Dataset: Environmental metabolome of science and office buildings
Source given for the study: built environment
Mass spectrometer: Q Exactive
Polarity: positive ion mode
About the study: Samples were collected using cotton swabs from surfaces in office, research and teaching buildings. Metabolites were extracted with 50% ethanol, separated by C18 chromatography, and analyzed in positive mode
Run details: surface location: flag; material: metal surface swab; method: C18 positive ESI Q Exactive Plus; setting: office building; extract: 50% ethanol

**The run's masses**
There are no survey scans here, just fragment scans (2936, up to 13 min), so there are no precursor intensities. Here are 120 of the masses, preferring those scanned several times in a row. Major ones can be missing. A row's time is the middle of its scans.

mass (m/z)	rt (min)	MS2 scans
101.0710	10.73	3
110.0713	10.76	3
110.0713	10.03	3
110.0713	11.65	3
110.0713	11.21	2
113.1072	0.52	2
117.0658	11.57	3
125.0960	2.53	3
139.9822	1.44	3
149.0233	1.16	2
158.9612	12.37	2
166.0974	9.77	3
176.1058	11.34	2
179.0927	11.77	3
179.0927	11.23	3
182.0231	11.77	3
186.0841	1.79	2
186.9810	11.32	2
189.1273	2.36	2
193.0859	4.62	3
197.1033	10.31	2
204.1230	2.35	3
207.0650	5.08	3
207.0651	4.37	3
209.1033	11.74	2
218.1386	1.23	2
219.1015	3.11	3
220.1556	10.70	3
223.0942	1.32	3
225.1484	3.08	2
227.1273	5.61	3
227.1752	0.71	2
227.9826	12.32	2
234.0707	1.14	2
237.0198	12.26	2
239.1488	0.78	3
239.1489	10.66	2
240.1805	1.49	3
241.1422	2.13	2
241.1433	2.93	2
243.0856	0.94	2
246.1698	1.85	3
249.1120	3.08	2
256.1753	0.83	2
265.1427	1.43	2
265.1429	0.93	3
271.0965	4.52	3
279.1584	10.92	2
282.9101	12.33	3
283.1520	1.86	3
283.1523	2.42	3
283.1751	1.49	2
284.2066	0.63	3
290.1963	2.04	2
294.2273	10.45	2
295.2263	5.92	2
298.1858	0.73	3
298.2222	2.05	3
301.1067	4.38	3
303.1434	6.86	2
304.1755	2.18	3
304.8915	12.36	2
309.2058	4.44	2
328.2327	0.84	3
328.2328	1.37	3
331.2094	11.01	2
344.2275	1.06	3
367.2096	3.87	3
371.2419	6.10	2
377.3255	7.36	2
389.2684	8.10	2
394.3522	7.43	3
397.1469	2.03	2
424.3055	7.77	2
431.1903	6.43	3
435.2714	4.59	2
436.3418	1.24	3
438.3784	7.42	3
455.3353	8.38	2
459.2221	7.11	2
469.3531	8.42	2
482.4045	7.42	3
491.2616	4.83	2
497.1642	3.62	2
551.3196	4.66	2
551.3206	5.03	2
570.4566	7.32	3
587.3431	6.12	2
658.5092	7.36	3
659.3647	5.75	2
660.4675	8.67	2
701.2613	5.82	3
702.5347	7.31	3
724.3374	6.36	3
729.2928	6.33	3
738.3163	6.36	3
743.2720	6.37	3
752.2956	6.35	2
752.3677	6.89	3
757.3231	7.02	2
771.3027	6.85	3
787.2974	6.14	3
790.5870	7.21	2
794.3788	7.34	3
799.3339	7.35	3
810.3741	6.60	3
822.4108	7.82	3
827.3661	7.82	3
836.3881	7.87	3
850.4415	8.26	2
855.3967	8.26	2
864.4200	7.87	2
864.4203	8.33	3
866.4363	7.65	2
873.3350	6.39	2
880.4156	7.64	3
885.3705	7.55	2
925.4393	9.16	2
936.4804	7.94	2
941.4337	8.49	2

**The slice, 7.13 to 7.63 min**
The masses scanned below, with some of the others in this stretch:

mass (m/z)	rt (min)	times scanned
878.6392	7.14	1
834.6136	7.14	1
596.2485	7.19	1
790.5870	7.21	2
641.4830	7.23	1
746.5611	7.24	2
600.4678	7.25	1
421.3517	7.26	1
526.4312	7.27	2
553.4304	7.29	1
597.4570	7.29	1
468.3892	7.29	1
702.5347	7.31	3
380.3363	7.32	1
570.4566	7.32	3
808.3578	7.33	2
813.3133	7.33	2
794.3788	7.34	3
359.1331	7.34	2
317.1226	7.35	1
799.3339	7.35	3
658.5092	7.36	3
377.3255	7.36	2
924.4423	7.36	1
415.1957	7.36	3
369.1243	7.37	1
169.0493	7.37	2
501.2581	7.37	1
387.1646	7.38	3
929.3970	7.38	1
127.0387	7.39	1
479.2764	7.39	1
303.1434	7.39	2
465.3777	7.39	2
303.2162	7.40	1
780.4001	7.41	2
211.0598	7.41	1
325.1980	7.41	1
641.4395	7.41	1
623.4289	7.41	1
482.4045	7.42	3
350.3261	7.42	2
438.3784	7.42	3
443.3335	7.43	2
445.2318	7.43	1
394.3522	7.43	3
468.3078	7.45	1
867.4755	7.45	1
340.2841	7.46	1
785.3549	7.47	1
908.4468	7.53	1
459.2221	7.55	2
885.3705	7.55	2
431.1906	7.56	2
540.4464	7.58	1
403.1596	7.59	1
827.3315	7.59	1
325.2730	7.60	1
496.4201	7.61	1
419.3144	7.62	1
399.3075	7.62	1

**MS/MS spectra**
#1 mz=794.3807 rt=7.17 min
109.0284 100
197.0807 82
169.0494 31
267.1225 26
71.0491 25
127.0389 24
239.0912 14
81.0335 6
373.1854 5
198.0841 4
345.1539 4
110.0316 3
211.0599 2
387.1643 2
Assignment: [M+NH4]+ of C36H56O18; a weak lead is CC(=O)OCC1OC(OC2(COC(C)=O)OC(COC(=O)C(C)C)C(OC(=O)C(C)C)C2OC(=O)C(C)C)C(O)C(OC(=O)C(C)C)C1OC(=O)C(C)C or something close to it. Another ion of the same compound would help confirm this.
Assigned peaks: 373.1854: C18H29O8+ | 267.1225: C14H19O5+ | 239.0912: C12H15O5+ | 197.0807: C10H13O4+ | 169.0494: C8H9O4+ | 127.0389: C6H7O3+ | 109.0284: C6H5O2+ | 81.0335: C5H5O+ | 71.0491: C4H7O+

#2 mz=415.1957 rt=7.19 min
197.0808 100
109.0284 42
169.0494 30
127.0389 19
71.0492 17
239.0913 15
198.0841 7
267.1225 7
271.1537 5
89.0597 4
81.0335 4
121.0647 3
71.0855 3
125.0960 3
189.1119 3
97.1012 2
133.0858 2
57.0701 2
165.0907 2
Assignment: Tentative composition C20H31O9+.
Assigned peaks: 271.1537: C14H23O5+ loss of C6H8O4 | 267.1225: C14H19O5+ loss of C6H12O4 | 239.0913: C12H15O5+ loss of C8H16O4 | 197.0808: C10H13O4+ | 169.0494: C8H9O4+ | 127.0389: C6H7O3+ | 109.0284: C6H5O2+ | 89.0597: C4H9O2+ | 71.0492: C4H7O+

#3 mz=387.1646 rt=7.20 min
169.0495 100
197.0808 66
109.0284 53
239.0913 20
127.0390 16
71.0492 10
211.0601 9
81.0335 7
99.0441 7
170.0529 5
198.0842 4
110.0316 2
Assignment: Tentative composition C18H27O9+.
Candidates for C18H28O10 [M+H-H2O]+, with the chance of each: CC(=O)OCC1OC(O)C(OC(=O)C(C)C)C(OC(=O)C(C)C)C1OC(C)=O (in silico), p=4% | CC(=O)OCC1OC(O)C(OC(C)=O)C(OC(=O)C(C)C)C1OC(=O)C(C)C (in silico), p=3% | CC(=O)OCC1OC(O)C(OC(=O)C(C)C)C(OC(C)=O)C1OC(=O)C(C)C (in silico), p=3% | not listed, p=90%
Assigned peaks: 239.0913: C12H15O5+ loss of C6H12O4 | 211.0601: C10H11O5+ loss of C8H16O4 | 197.0808: C10H13O4+ loss of C8H14O5 | 169.0495: C8H9O4+ | 127.0390: C6H7O3+ | 109.0284: C6H5O2+ | 99.0441: C5H7O2+ | 81.0335: C5H5O+ | 71.0492: C4H7O+

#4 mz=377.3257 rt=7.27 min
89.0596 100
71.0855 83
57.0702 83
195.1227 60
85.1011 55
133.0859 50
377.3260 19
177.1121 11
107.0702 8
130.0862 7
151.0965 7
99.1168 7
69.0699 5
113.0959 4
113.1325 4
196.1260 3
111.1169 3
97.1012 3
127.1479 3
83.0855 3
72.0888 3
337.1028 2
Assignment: [M+H]+ of C21H44O5; a weak lead is 2-[2-[2-(2-tridecoxyethoxy)ethoxy]ethoxy]ethanol, CCCCCCCCCCCCCOCCOCCOCCOCCO or something close to it. Class: Organooxygen compounds.
Assigned peaks: 377.3260: precursor | 195.1227: C8H19O5+ loss of C13H26 | 151.0965: C6H15O4+ | 107.0702: C4H11O3+ | 99.1168: C7H15+ | 85.1011: C6H13+ | 71.0855: C5H11+ | 69.0699: C5H9+ | 57.0702: C4H9+

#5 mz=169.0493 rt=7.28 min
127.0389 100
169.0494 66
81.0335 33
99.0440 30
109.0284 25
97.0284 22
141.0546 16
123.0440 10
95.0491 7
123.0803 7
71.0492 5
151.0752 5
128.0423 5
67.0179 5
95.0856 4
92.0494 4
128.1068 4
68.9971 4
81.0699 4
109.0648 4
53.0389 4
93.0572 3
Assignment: Ion formula C8H9O4+; adduct and structure open. Possibly formed in the source.
Assigned peaks: 169.0494: precursor | 141.0546: C7H9O3+ loss of CO | 127.0389: C6H7O3+ loss of C2H2O | 123.0440: C7H7O2+ loss of CH2O2 | 109.0284: C6H5O2+ loss of C2H4O2 | 99.0440: C5H7O2+ loss of C3H2O2 | 97.0284: C5H5O2+ loss of C3H4O2 | 95.0491: C6H7O+ loss of C2H2O3 | 81.0335: C5H5O+ loss of C3H4O3 | 71.0492: C4H7O+ loss of C4H2O3 | 67.0179: C4H3O+ loss of C4H6O3

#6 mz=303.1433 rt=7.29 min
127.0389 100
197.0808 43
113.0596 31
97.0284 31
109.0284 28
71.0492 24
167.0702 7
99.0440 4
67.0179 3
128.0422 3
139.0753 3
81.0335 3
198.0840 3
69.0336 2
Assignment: Ion formula C14H23O7+; adduct and structure open.
Assigned peaks: 197.0808: C10H13O4+ loss of C4H10O3 | 167.0702: C9H11O3+ loss of C5H12O4 | 127.0389: C6H7O3+ loss of C8H16O4 | 113.0596: C6H9O2+ loss of C8H14O5 | 109.0284: C6H5O2+ loss of C8H18O5 | 99.0440: C5H7O2+ | 97.0284: C5H5O2+ | 71.0492: C4H7O+

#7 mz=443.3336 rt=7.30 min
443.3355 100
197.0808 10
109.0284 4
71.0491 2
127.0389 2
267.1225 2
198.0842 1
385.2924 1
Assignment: Ion formula C23H48NaO6+; adduct and structure open. Another ion of the same compound would help confirm this.

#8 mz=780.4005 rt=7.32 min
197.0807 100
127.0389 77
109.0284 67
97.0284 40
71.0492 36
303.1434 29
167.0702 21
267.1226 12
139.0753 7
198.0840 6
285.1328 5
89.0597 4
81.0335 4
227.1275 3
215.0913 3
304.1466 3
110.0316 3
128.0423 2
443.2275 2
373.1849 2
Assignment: Ion C36H62NO17+, likely [M+NH4]+ of C36H58O17; structure open.
Candidates for C36H58O17 [M+NH4]+, with the chance of each: CC(C)C(=O)OCC1OC(COC(=O)C(C)C)(OC2OC(CO)C(O)C(OC(=O)C(C)C)C2OC(=O)C(C)C)C(OC(=O)C(C)C)C1OC(=O)C(C)C, p=7% | CC(C)C(=O)OCC1(OC2OC(CO)C(OC(=O)C(C)C)C(OC(=O)C(C)C)C2OC(=O)C(C)C)OC(CO)C(OC(=O)C(C)C)C1OC(=O)C(C)C, p=4% | not listed, p=89%
Assigned peaks: 303.1434: C14H23O7+ | 285.1328: C14H21O6+ | 267.1226: C14H19O5+ | 197.0807: C10H13O4+ | 167.0702: C9H11O3+ | 139.0753: C8H11O2+ | 127.0389: C6H7O3+ | 109.0284: C6H5O2+ | 97.0284: C5H5O2+ | 89.0597: C4H9O2+ | 71.0492: C4H7O+

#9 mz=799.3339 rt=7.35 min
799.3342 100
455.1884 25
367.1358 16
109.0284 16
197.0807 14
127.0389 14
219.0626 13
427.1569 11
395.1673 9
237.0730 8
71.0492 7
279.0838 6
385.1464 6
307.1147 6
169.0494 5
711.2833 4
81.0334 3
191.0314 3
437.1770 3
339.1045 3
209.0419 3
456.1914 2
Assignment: Elutes with scan 1, and the two masses fit one molecule, C36H56O18, as [M+NH4]+ there and [M+Na]+ here. [M+Na]+ of C36H56O18; a weak lead is CC(=O)OCC1OC(OC2(COC(C)=O)OC(COC(=O)C(C)C)C(OC(=O)C(C)C)C2OC(=O)C(C)C)C(O)C(OC(=O)C(C)C)C1OC(=O)C(C)C or something close to it. Class: Organooxygen compounds.
Assigned peaks: 799.3342: precursor | 455.1884: C20H32NaO10+ | 437.1770: C20H30NaO9+ | 427.1569: C18H28NaO10+ | 395.1673: C18H28NaO8+ | 385.1464: C16H26NaO9+ | 367.1358: C16H24NaO8+ | 339.1045: C14H20NaO8+ | 307.1147: C14H20NaO6+ | 279.0838: C12H16NaO6+ | 237.0730: C10H14NaO5+ | 219.0626: C10H12NaO4+ | 209.0419: C8H10NaO5+ | 197.0807: C10H13O4+ | 191.0314: C8H8NaO4+ | 169.0494: C8H9O4+ | 127.0389: C6H7O3+ | 109.0284: C6H5O2+ | 81.0334: C5H5O+ | 71.0492: C4H7O+

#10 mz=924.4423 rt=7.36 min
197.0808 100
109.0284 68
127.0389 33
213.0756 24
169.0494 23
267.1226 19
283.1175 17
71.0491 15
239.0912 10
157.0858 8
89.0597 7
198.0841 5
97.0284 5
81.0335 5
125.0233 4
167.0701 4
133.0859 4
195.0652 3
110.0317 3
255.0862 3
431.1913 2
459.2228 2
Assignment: By mass alone: 169.0494 C8H9O4+, 157.0858 C8H13O3+, 127.0389 C6H7O3+, 109.0284 C6H5O2+, 97.0284 C5H5O2+, 89.0597 C4H9O2+, 71.0491 C4H7O+. No formula scored well. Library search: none.

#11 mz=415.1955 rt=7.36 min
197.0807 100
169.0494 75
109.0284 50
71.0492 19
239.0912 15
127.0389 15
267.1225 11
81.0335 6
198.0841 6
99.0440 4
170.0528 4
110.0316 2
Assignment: Tentative composition C20H31O9+.
Assigned peaks: 267.1225: C14H19O5+ loss of C6H12O4 | 239.0912: C12H15O5+ loss of C8H16O4 | 197.0807: C10H13O4+ | 169.0494: C8H9O4+ | 127.0389: C6H7O3+ | 109.0284: C6H5O2+ | 99.0440: C5H7O2+ | 81.0335: C5H5O+ | 71.0492: C4H7O+

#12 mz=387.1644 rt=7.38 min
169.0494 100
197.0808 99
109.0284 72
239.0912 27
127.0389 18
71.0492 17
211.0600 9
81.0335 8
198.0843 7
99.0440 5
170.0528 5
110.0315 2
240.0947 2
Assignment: Tentative composition C18H27O9+.
Candidates for C18H28O10 [M+H-H2O]+, with the chance of each: CC(=O)OCC1OC(O)C(OC(=O)C(C)C)C(OC(=O)C(C)C)C1OC(C)=O (in silico), p=4% | CC(=O)OCC1OC(O)C(OC(C)=O)C(OC(=O)C(C)C)C1OC(=O)C(C)C (in silico), p=3% | CC(=O)OCC1OC(O)C(OC(=O)C(C)C)C(OC(C)=O)C1OC(=O)C(C)C (in silico), p=3% | not listed, p=90%
Assigned peaks: 239.0912: C12H15O5+ loss of C6H12O4 | 211.0600: C10H11O5+ loss of C8H16O4 | 197.0808: C10H13O4+ loss of C8H14O5 | 169.0494: C8H9O4+ | 127.0389: C6H7O3+ | 109.0284: C6H5O2+ | 99.0440: C5H7O2+ | 81.0335: C5H5O+ | 71.0492: C4H7O+

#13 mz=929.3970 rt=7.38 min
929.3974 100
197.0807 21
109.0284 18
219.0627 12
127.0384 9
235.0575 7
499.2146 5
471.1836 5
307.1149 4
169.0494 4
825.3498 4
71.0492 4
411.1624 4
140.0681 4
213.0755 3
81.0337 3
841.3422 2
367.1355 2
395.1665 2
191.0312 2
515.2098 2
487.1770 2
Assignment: By mass alone: 169.0494 C8H9O4+, 127.0384 C6H7O3+, 109.0284 C6H5O2+, 81.0337 C5H5O+, 71.0492 C4H7O+. No formula scored well. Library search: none.

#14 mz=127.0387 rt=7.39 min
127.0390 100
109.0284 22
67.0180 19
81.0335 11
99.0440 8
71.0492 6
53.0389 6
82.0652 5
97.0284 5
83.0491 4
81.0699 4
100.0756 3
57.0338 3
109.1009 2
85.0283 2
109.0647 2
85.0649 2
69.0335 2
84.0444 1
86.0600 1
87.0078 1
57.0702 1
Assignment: Ion formula C6H7O3+; adduct and structure open.
Assigned peaks: 127.0390: precursor | 109.0284: C6H5O2+ loss of H2O | 99.0440: C5H7O2+ loss of CO | 97.0284: C5H5O2+ loss of CH2O | 87.0078: C3H3O3+ loss of C3H4 | 85.0283: C4H5O2+ loss of C2H2O | 83.0491: C5H7O+ loss of CO2 | 81.0335: C5H5O+ loss of CH2O2 | 71.0492: C4H7O+ loss of C2O2 | 69.0335: C4H5O+ loss of C2H2O2 | 67.0180: C4H3O+ loss of C2H4O2 | 57.0338: C3H5O+ loss of C3H2O2 | 53.0389: C4H5+ loss of C2H2O3

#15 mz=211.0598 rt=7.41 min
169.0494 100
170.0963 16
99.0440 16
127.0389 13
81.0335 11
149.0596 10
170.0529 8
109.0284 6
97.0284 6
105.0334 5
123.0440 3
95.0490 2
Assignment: Ion C10H11O5+, likely [M+H]+ of C10H10O5; structure open.
Assigned peaks: 169.0494: C8H9O4+ loss of C2H2O | 149.0596: C9H9O2+ loss of CH2O3 | 127.0389: C6H7O3+ loss of C4H4O2 | 109.0284: C6H5O2+ loss of C4H6O3 | 105.0334: C7H5O+ loss of C3H6O4 | 99.0440: C5H7O2+ loss of C5H4O3 | 97.0284: C5H5O2+ loss of C5H6O3 | 81.0335: C5H5O+ loss of C5H6O4

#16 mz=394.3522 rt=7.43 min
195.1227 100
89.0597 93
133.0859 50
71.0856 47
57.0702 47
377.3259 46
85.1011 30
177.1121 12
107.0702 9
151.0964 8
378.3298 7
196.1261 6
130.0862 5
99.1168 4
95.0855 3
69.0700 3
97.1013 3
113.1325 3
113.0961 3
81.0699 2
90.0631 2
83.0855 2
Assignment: Elutes with scan 4, and the two masses fit one molecule, C21H44O5, as [M+H]+ there and [M+NH4]+ here. The ion is then C21H48NO5+.
Assigned peaks: 377.3259: C21H45O5+ loss of NH3 | 195.1227: C8H19O5+ loss of C13H29N | 151.0964: C6H15O4+ | 107.0702: C4H11O3+ | 85.1011: C6H13+ | 71.0856: C5H11+ | 57.0702: C4H9+

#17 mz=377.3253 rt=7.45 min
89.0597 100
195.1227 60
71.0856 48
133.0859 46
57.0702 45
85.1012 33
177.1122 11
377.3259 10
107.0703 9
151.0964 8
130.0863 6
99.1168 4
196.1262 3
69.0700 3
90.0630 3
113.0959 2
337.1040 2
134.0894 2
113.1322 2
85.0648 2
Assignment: [M+H]+ of C21H44O5; a weak lead is 2-[2-[2-(2-tridecoxyethoxy)ethoxy]ethoxy]ethanol, CCCCCCCCCCCCCOCCOCCOCCOCCO or something close to it. Class: Organooxygen compounds.
Assigned peaks: 377.3259: precursor | 195.1227: C8H19O5+ loss of C13H26 | 151.0964: C6H15O4+ | 107.0703: C4H11O3+ | 85.1012: C6H13+ | 71.0856: C5H11+ | 57.0702: C4H9+

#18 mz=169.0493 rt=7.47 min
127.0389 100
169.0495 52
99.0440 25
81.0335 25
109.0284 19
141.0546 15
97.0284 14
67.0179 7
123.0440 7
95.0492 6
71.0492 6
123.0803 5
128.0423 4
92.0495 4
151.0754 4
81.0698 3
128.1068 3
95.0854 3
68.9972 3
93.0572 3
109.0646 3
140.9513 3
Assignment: Ion formula C8H9O4+; adduct and structure open. Possibly formed in the source.
Assigned peaks: 169.0495: precursor | 141.0546: C7H9O3+ loss of CO | 127.0389: C6H7O3+ loss of C2H2O | 123.0440: C7H7O2+ loss of CH2O2 | 109.0284: C6H5O2+ loss of C2H4O2 | 99.0440: C5H7O2+ loss of C3H2O2 | 97.0284: C5H5O2+ loss of C3H4O2 | 95.0492: C6H7O+ loss of C2H2O3 | 81.0335: C5H5O+ loss of C3H4O3 | 71.0492: C4H7O+ loss of C4H2O3 | 67.0179: C4H3O+ loss of C4H6O3

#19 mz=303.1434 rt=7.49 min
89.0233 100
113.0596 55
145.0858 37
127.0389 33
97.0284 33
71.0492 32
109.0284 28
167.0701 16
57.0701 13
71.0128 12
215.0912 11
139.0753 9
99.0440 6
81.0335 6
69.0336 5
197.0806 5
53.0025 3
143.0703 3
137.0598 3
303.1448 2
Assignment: Ion formula C14H23O7+; adduct and structure open.
Assigned peaks: 303.1448: precursor | 215.0912: C10H15O5+ loss of C4H8O2 | 197.0806: C10H13O4+ loss of C4H10O3 | 167.0701: C9H11O3+ loss of C5H12O4 | 145.0858: C7H13O3+ loss of C7H10O4 | 139.0753: C8H11O2+ loss of C6H12O5 | 127.0389: C6H7O3+ loss of C8H16O4 | 113.0596: C6H9O2+ loss of C8H14O5 | 109.0284: C6H5O2+ loss of C8H18O5 | 99.0440: C5H7O2+ | 97.0284: C5H5O2+ | 89.0233: C3H5O3+ | 81.0335: C5H5O+ | 71.0492: C4H7O+ | 71.0128: C3H3O2+ | 69.0336: C4H5O+ | 57.0701: C4H9+

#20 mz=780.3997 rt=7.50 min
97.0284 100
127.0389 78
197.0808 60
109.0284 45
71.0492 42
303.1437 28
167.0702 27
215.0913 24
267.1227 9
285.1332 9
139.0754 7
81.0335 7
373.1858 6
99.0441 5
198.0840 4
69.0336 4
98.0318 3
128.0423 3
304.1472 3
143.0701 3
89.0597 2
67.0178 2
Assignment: Ion C36H62NO17+, likely [M+NH4]+ of C36H58O17; structure open.
Candidates for C36H58O17 [M+NH4]+, with the chance of each: CC(C)C(=O)OCC1OC(COC(=O)C(C)C)(OC2OC(CO)C(O)C(OC(=O)C(C)C)C2OC(=O)C(C)C)C(OC(=O)C(C)C)C1OC(=O)C(C)C, p=7% | CC(C)C(=O)OCC1(OC2OC(CO)C(OC(=O)C(C)C)C(OC(=O)C(C)C)C2OC(=O)C(C)C)OC(CO)C(OC(=O)C(C)C)C1OC(=O)C(C)C, p=4% | not listed, p=89%
Assigned peaks: 373.1858: C18H29O8+ | 303.1437: C14H23O7+ | 285.1332: C14H21O6+ | 267.1227: C14H19O5+ | 215.0913: C10H15O5+ | 197.0808: C10H13O4+ | 167.0702: C9H11O3+ | 139.0754: C8H11O2+ | 127.0389: C6H7O3+ | 109.0284: C6H5O2+ | 99.0441: C5H7O2+ | 97.0284: C5H5O2+ | 81.0335: C5H5O+ | 71.0492: C4H7O+

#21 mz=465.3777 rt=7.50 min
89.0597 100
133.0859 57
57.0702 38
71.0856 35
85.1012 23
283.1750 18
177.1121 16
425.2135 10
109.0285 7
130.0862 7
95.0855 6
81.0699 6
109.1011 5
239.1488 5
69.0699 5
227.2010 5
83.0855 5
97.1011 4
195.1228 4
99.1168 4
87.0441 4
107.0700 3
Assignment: Ion C25H53O7+, likely [M+H]+ of C25H52O7; structure open. Class: Organooxygen compounds.
Assigned peaks: 283.1750: C12H27O7+ loss of C13H26 | 239.1488: C10H23O6+ | 227.2010: C14H27O2+ | 109.1011: C8H13+ | 109.0285: C6H5O2+ | 97.1011: C7H13+ | 95.0855: C7H11+ | 85.1012: C6H13+ | 83.0855: C6H11+ | 81.0699: C6H9+ | 71.0856: C5H11+ | 69.0699: C5H9+ | 57.0702: C4H9+

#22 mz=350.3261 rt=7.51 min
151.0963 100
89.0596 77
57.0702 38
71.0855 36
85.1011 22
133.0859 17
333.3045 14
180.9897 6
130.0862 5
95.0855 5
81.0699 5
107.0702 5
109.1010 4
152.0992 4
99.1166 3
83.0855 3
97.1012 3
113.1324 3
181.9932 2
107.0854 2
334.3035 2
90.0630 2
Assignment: [M+NH4]+ of C19H40O4; a weak lead is 2-[2-(2-tridecoxyethoxy)ethoxy]ethanol, CCCCCCCCCCCCCOCCOCCOCCO or something close to it. Class: Organooxygen compounds.
Assigned peaks: 151.0963: C6H15O4+ loss of C13H29N | 109.1010: C8H13+ | 107.0702: C4H11O3+ | 95.0855: C7H11+ | 85.1011: C6H13+ | 81.0699: C6H9+ | 71.0855: C5H11+ | 57.0702: C4H9+

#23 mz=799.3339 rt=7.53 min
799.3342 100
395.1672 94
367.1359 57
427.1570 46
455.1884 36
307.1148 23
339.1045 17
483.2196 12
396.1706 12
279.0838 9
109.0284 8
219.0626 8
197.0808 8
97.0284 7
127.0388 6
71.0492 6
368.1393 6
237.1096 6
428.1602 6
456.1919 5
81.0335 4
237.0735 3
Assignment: This mass peaks at the same time as that of scan 1, and the two masses fit one molecule, C36H56O18, as [M+NH4]+ there and [M+Na]+ here. [M+Na]+ of C36H56O18; a weak lead is CC(=O)OCC1OC(OC2(COC(C)=O)OC(COC(=O)C(C)C)C(OC(=O)C(C)C)C2OC(=O)C(C)C)C(O)C(OC(=O)C(C)C)C1OC(=O)C(C)C or something close to it. Class: Organooxygen compounds.
Assigned peaks: 799.3342: precursor | 483.2196: C22H36NaO10+ | 455.1884: C20H32NaO10+ | 427.1570: C18H28NaO10+ | 395.1672: C18H28NaO8+ | 367.1359: C16H24NaO8+ | 339.1045: C14H20NaO8+ | 307.1148: C14H20NaO6+ | 279.0838: C12H16NaO6+ | 237.1096: C11H18NaO4+ | 219.0626: C10H12NaO4+ | 197.0808: C10H13O4+ | 127.0388: C6H7O3+ | 109.0284: C6H5O2+ | 97.0284: C5H5O2+ | 71.0492: C4H7O+

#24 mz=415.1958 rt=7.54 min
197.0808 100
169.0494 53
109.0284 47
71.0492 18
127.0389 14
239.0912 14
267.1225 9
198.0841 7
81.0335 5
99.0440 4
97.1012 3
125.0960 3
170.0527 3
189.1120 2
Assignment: Tentative composition C20H31O9+.
Assigned peaks: 267.1225: C14H19O5+ loss of C6H12O4 | 239.0912: C12H15O5+ loss of C8H16O4 | 197.0808: C10H13O4+ | 169.0494: C8H9O4+ | 127.0389: C6H7O3+ | 109.0284: C6H5O2+ | 81.0335: C5H5O+ | 71.0492: C4H7O+

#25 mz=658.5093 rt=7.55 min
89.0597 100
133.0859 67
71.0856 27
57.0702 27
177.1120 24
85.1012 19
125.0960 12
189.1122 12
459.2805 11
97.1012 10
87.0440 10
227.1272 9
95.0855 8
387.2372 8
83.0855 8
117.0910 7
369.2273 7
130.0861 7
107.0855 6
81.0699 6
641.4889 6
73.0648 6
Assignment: Ion formula C33H72NO11+; adduct and structure open. Class: Organooxygen compounds.
Assigned peaks: 459.2805: C20H43O11+ loss of C13H29N | 227.1272: C12H19O4+ | 189.1122: C9H17O4+ | 177.1120: C8H17O4+ | 133.0859: C6H13O3+ | 125.0960: C8H13O+ | 117.0910: C6H13O2+ | 107.0855: C8H11+ | 97.1012: C7H13+ | 95.0855: C7H11+ | 89.0597: C4H9O2+ | 87.0440: C4H7O2+ | 85.1012: C6H13+ | 83.0855: C6H11+ | 81.0699: C6H9+ | 73.0648: C4H9O+ | 71.0856: C5H11+ | 57.0702: C4H9+

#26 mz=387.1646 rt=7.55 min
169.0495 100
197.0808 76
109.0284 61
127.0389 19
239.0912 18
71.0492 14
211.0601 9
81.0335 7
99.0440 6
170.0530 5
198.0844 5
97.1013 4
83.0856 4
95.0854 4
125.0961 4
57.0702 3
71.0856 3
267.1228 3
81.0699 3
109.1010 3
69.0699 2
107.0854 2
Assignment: Tentative composition C18H27O9+.
Candidates for C18H28O10 [M+H-H2O]+, with the chance of each: CC(=O)OCC1OC(O)C(OC(=O)C(C)C)C(OC(=O)C(C)C)C1OC(C)=O (in silico), p=4% | CC(=O)OCC1OC(O)C(OC(C)=O)C(OC(=O)C(C)C)C1OC(=O)C(C)C (in silico), p=3% | CC(=O)OCC1OC(O)C(OC(=O)C(C)C)C(OC(C)=O)C1OC(=O)C(C)C (in silico), p=3% | not listed, p=90%
Assigned peaks: 239.0912: C12H15O5+ loss of C6H12O4 | 211.0601: C10H11O5+ loss of C8H16O4 | 197.0808: C10H13O4+ loss of C8H14O5 | 169.0495: C8H9O4+ | 127.0389: C6H7O3+ | 109.0284: C6H5O2+ | 99.0440: C5H7O2+ | 97.1013: C7H13+ | 81.0335: C5H5O+ | 71.0492: C4H7O+

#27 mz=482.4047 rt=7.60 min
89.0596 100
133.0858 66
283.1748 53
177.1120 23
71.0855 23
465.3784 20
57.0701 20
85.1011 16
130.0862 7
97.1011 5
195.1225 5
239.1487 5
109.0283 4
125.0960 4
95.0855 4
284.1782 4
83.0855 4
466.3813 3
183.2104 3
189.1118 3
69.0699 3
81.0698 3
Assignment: Comes out with scan 21, and the two masses fit one molecule, C25H52O7, as [M+H]+ there and [M+NH4]+ here. The ion is then C25H56NO7+.
Candidates for C25H52O7 [M+NH4]+, with the chance of each: CCCCCCCCCCCCCOCCOCCOCCOCCOCCOCCO, p=13% | CCCCCCCCCCCC(C)OCCOCCOCCOCCOCCOCCO (in silico), p=7% | not listed, p=80%
Assigned peaks: 465.3784: C25H53O7+ loss of NH3 | 283.1748: C12H27O7+ loss of C13H29N | 239.1487: C10H23O6+ | 195.1225: C8H19O5+ | 97.1011: C7H13+ | 85.1011: C6H13+ | 71.0855: C5H11+ | 57.0701: C4H9+

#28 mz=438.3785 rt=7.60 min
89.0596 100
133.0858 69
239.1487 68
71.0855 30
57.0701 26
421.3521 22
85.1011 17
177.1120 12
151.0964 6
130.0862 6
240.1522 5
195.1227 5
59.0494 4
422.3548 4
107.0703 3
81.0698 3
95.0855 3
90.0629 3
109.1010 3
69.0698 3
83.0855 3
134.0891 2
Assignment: Ion C23H52NO6+, likely [M+NH4]+ of C23H48O6; structure open. Class: Organooxygen compounds.
Assigned peaks: 421.3521: C23H49O6+ loss of NH3 | 239.1487: C10H23O6+ loss of C13H29N | 195.1227: C8H19O5+ | 151.0964: C6H15O4+ | 85.1011: C6H13+ | 71.0855: C5H11+ | 59.0494: C3H7O+ | 57.0701: C4H9+

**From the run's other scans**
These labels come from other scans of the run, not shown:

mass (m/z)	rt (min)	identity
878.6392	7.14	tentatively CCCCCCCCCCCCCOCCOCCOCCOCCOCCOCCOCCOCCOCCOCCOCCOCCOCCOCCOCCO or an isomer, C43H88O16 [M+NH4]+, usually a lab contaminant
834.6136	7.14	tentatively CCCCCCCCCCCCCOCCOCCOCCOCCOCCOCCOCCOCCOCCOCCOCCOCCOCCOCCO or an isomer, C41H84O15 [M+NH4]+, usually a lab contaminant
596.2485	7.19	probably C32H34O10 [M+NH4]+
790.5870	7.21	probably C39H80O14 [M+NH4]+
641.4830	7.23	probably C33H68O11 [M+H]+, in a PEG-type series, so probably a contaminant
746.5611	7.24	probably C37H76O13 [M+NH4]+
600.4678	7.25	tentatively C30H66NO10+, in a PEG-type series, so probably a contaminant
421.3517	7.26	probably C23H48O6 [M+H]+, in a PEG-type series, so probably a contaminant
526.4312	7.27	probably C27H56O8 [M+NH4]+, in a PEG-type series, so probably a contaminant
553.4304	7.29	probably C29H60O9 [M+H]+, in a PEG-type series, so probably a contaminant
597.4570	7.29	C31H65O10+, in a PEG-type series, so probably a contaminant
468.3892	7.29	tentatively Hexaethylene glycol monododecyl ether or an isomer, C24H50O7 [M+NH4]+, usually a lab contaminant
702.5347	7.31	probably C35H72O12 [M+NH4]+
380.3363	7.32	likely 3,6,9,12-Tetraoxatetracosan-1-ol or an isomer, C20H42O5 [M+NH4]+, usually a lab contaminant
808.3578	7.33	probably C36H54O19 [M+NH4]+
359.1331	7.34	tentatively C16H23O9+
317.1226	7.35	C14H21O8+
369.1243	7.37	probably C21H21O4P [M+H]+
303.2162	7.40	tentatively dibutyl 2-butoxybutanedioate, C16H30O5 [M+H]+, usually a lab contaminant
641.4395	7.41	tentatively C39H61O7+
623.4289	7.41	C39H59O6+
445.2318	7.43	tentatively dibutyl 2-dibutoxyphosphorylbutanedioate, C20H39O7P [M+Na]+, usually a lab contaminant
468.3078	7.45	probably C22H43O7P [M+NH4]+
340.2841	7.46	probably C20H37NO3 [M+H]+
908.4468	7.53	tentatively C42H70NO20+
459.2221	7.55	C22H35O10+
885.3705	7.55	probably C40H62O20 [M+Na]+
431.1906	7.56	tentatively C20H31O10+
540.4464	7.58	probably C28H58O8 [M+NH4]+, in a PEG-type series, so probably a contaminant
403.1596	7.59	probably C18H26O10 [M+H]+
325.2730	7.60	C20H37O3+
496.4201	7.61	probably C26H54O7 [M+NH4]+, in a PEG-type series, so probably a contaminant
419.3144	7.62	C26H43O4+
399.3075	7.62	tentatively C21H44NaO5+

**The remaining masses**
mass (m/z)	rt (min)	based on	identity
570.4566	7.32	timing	probably [M+NH4]+ of the molecule that gives 553.4304 (C29H60O9), in a PEG-type series, so probably a contaminant
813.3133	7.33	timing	probably [M+Na]+ of the molecule that gives 808.3578 (C36H54O19)
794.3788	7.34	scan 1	tentatively CC(=O)OCC1OC(OC2(COC(C)=O)OC(COC(=O)C(C)C)C(OC(=O)C(C)C)C2OC(=O)C(C)C)C(O)C(OC(=O)C(C)C)C1OC(=O)C(C)C or an isomer, C36H56O18 [M+NH4]+
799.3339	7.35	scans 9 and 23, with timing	probably [M+Na]+ of the molecule that gives 794.3788 (C36H56O18)
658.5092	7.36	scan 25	C33H72NO11+
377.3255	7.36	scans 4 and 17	tentatively 2-[2-[2-(2-tridecoxyethoxy)ethoxy]ethoxy]ethanol or an isomer, C21H44O5 [M+H]+, usually a lab contaminant
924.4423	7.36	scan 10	unknown
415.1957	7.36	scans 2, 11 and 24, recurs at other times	tentatively C20H31O9+ (perhaps background, or a peak's tail)
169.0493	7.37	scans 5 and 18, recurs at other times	C8H9O4+ (perhaps background, or a peak's tail)
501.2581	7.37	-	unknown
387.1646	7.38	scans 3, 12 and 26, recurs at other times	tentatively C18H27O9+ (perhaps background, or a peak's tail)
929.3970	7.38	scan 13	unknown
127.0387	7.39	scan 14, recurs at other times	C6H7O3+ (perhaps background, or a peak's tail)
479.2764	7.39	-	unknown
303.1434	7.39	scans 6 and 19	C14H23O7+
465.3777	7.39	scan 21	probably C25H52O7 [M+H]+, in a PEG-type series, so probably a contaminant
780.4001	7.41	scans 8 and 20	probably C36H58O17 [M+NH4]+
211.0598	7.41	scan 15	probably C10H10O5 [M+H]+
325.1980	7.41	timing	probably [M+Na]+ of the molecule that gives 303.2162 (tentatively dibutyl 2-butoxybutanedioate), usually a lab contaminant
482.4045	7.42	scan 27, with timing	probably [M+NH4]+ of the molecule that gives 465.3777 (C25H52O7), in a PEG-type series, so probably a contaminant
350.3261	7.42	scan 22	tentatively 2-[2-(2-tridecoxyethoxy)ethoxy]ethanol or an isomer, C19H40O4 [M+NH4]+, usually a lab contaminant
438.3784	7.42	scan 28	probably C23H48O6 [M+NH4]+, in a PEG-type series, so probably a contaminant
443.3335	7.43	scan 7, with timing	probably [M+Na]+ of the molecule that gives 438.3784 (C23H48O6), in a PEG-type series, so probably a contaminant
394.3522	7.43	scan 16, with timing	probably [M+NH4]+ of the molecule that gives 377.3255 (C21H44O5), usually a lab contaminant
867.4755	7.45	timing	probably [2M+Na]+ of the molecule that gives 445.2318 (tentatively dibutyl 2-dibutoxyphosphorylbutanedioate), usually a lab contaminant
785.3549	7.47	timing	probably [M+Na]+ of the molecule that gives 780.4001 (C36H58O17)
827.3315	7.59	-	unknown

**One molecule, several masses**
- At 7.29 min, 2 masses probably come from one molecule, C29H60O9, in a PEG-type series, so probably a contaminant: 553.4304 [M+H]+ and 570.4566 [M+NH4]+.
- At 7.33 min, 2 masses probably come from one molecule, C36H54O19: 808.3578 [M+NH4]+ and 813.3133 [M+Na]+.
- At 7.34 min, 2 masses probably come from one molecule, tentatively CC(=O)OCC1OC(OC2(COC(C)=O)OC(COC(=O)C(C)C)C(OC(=O)C(C)C)C2OC(=O)C(C)C)C(O)C(OC(=O)C(C)C)C1OC(=O)C(C)C or an isomer (C36H56O18): 794.3788 [M+NH4]+ and 799.3339 [M+Na]+.
- At 7.36 min, 2 masses probably come from one molecule, tentatively 2-[2-[2-(2-tridecoxyethoxy)ethoxy]ethoxy]ethanol or an isomer (C21H44O5), usually a lab contaminant: 377.3255 [M+H]+ and 394.3522 [M+NH4]+.
- At 7.39 min, 2 masses probably come from one molecule, C25H52O7, in a PEG-type series, so probably a contaminant: 465.3777 [M+H]+ and 482.4045 [M+NH4]+.
- At 7.40 min, 2 masses probably come from one molecule, tentatively dibutyl 2-butoxybutanedioate (C16H30O5), usually a lab contaminant: 303.2162 [M+H]+ and 325.1980 [M+Na]+.
- At 7.41 min, 2 masses probably come from one molecule, C36H58O17: 780.4001 [M+NH4]+ and 785.3549 [M+Na]+.
- At 7.42 min, 2 masses probably come from one molecule, C23H48O6, in a PEG-type series, so probably a contaminant: 438.3784 [M+NH4]+ and 443.3335 [M+Na]+.
- At 7.43 min, 2 masses probably come from one molecule, tentatively dibutyl 2-dibutoxyphosphorylbutanedioate (C20H39O7P), usually a lab contaminant: 445.2318 [M+Na]+ and 867.4755 [2M+Na]+.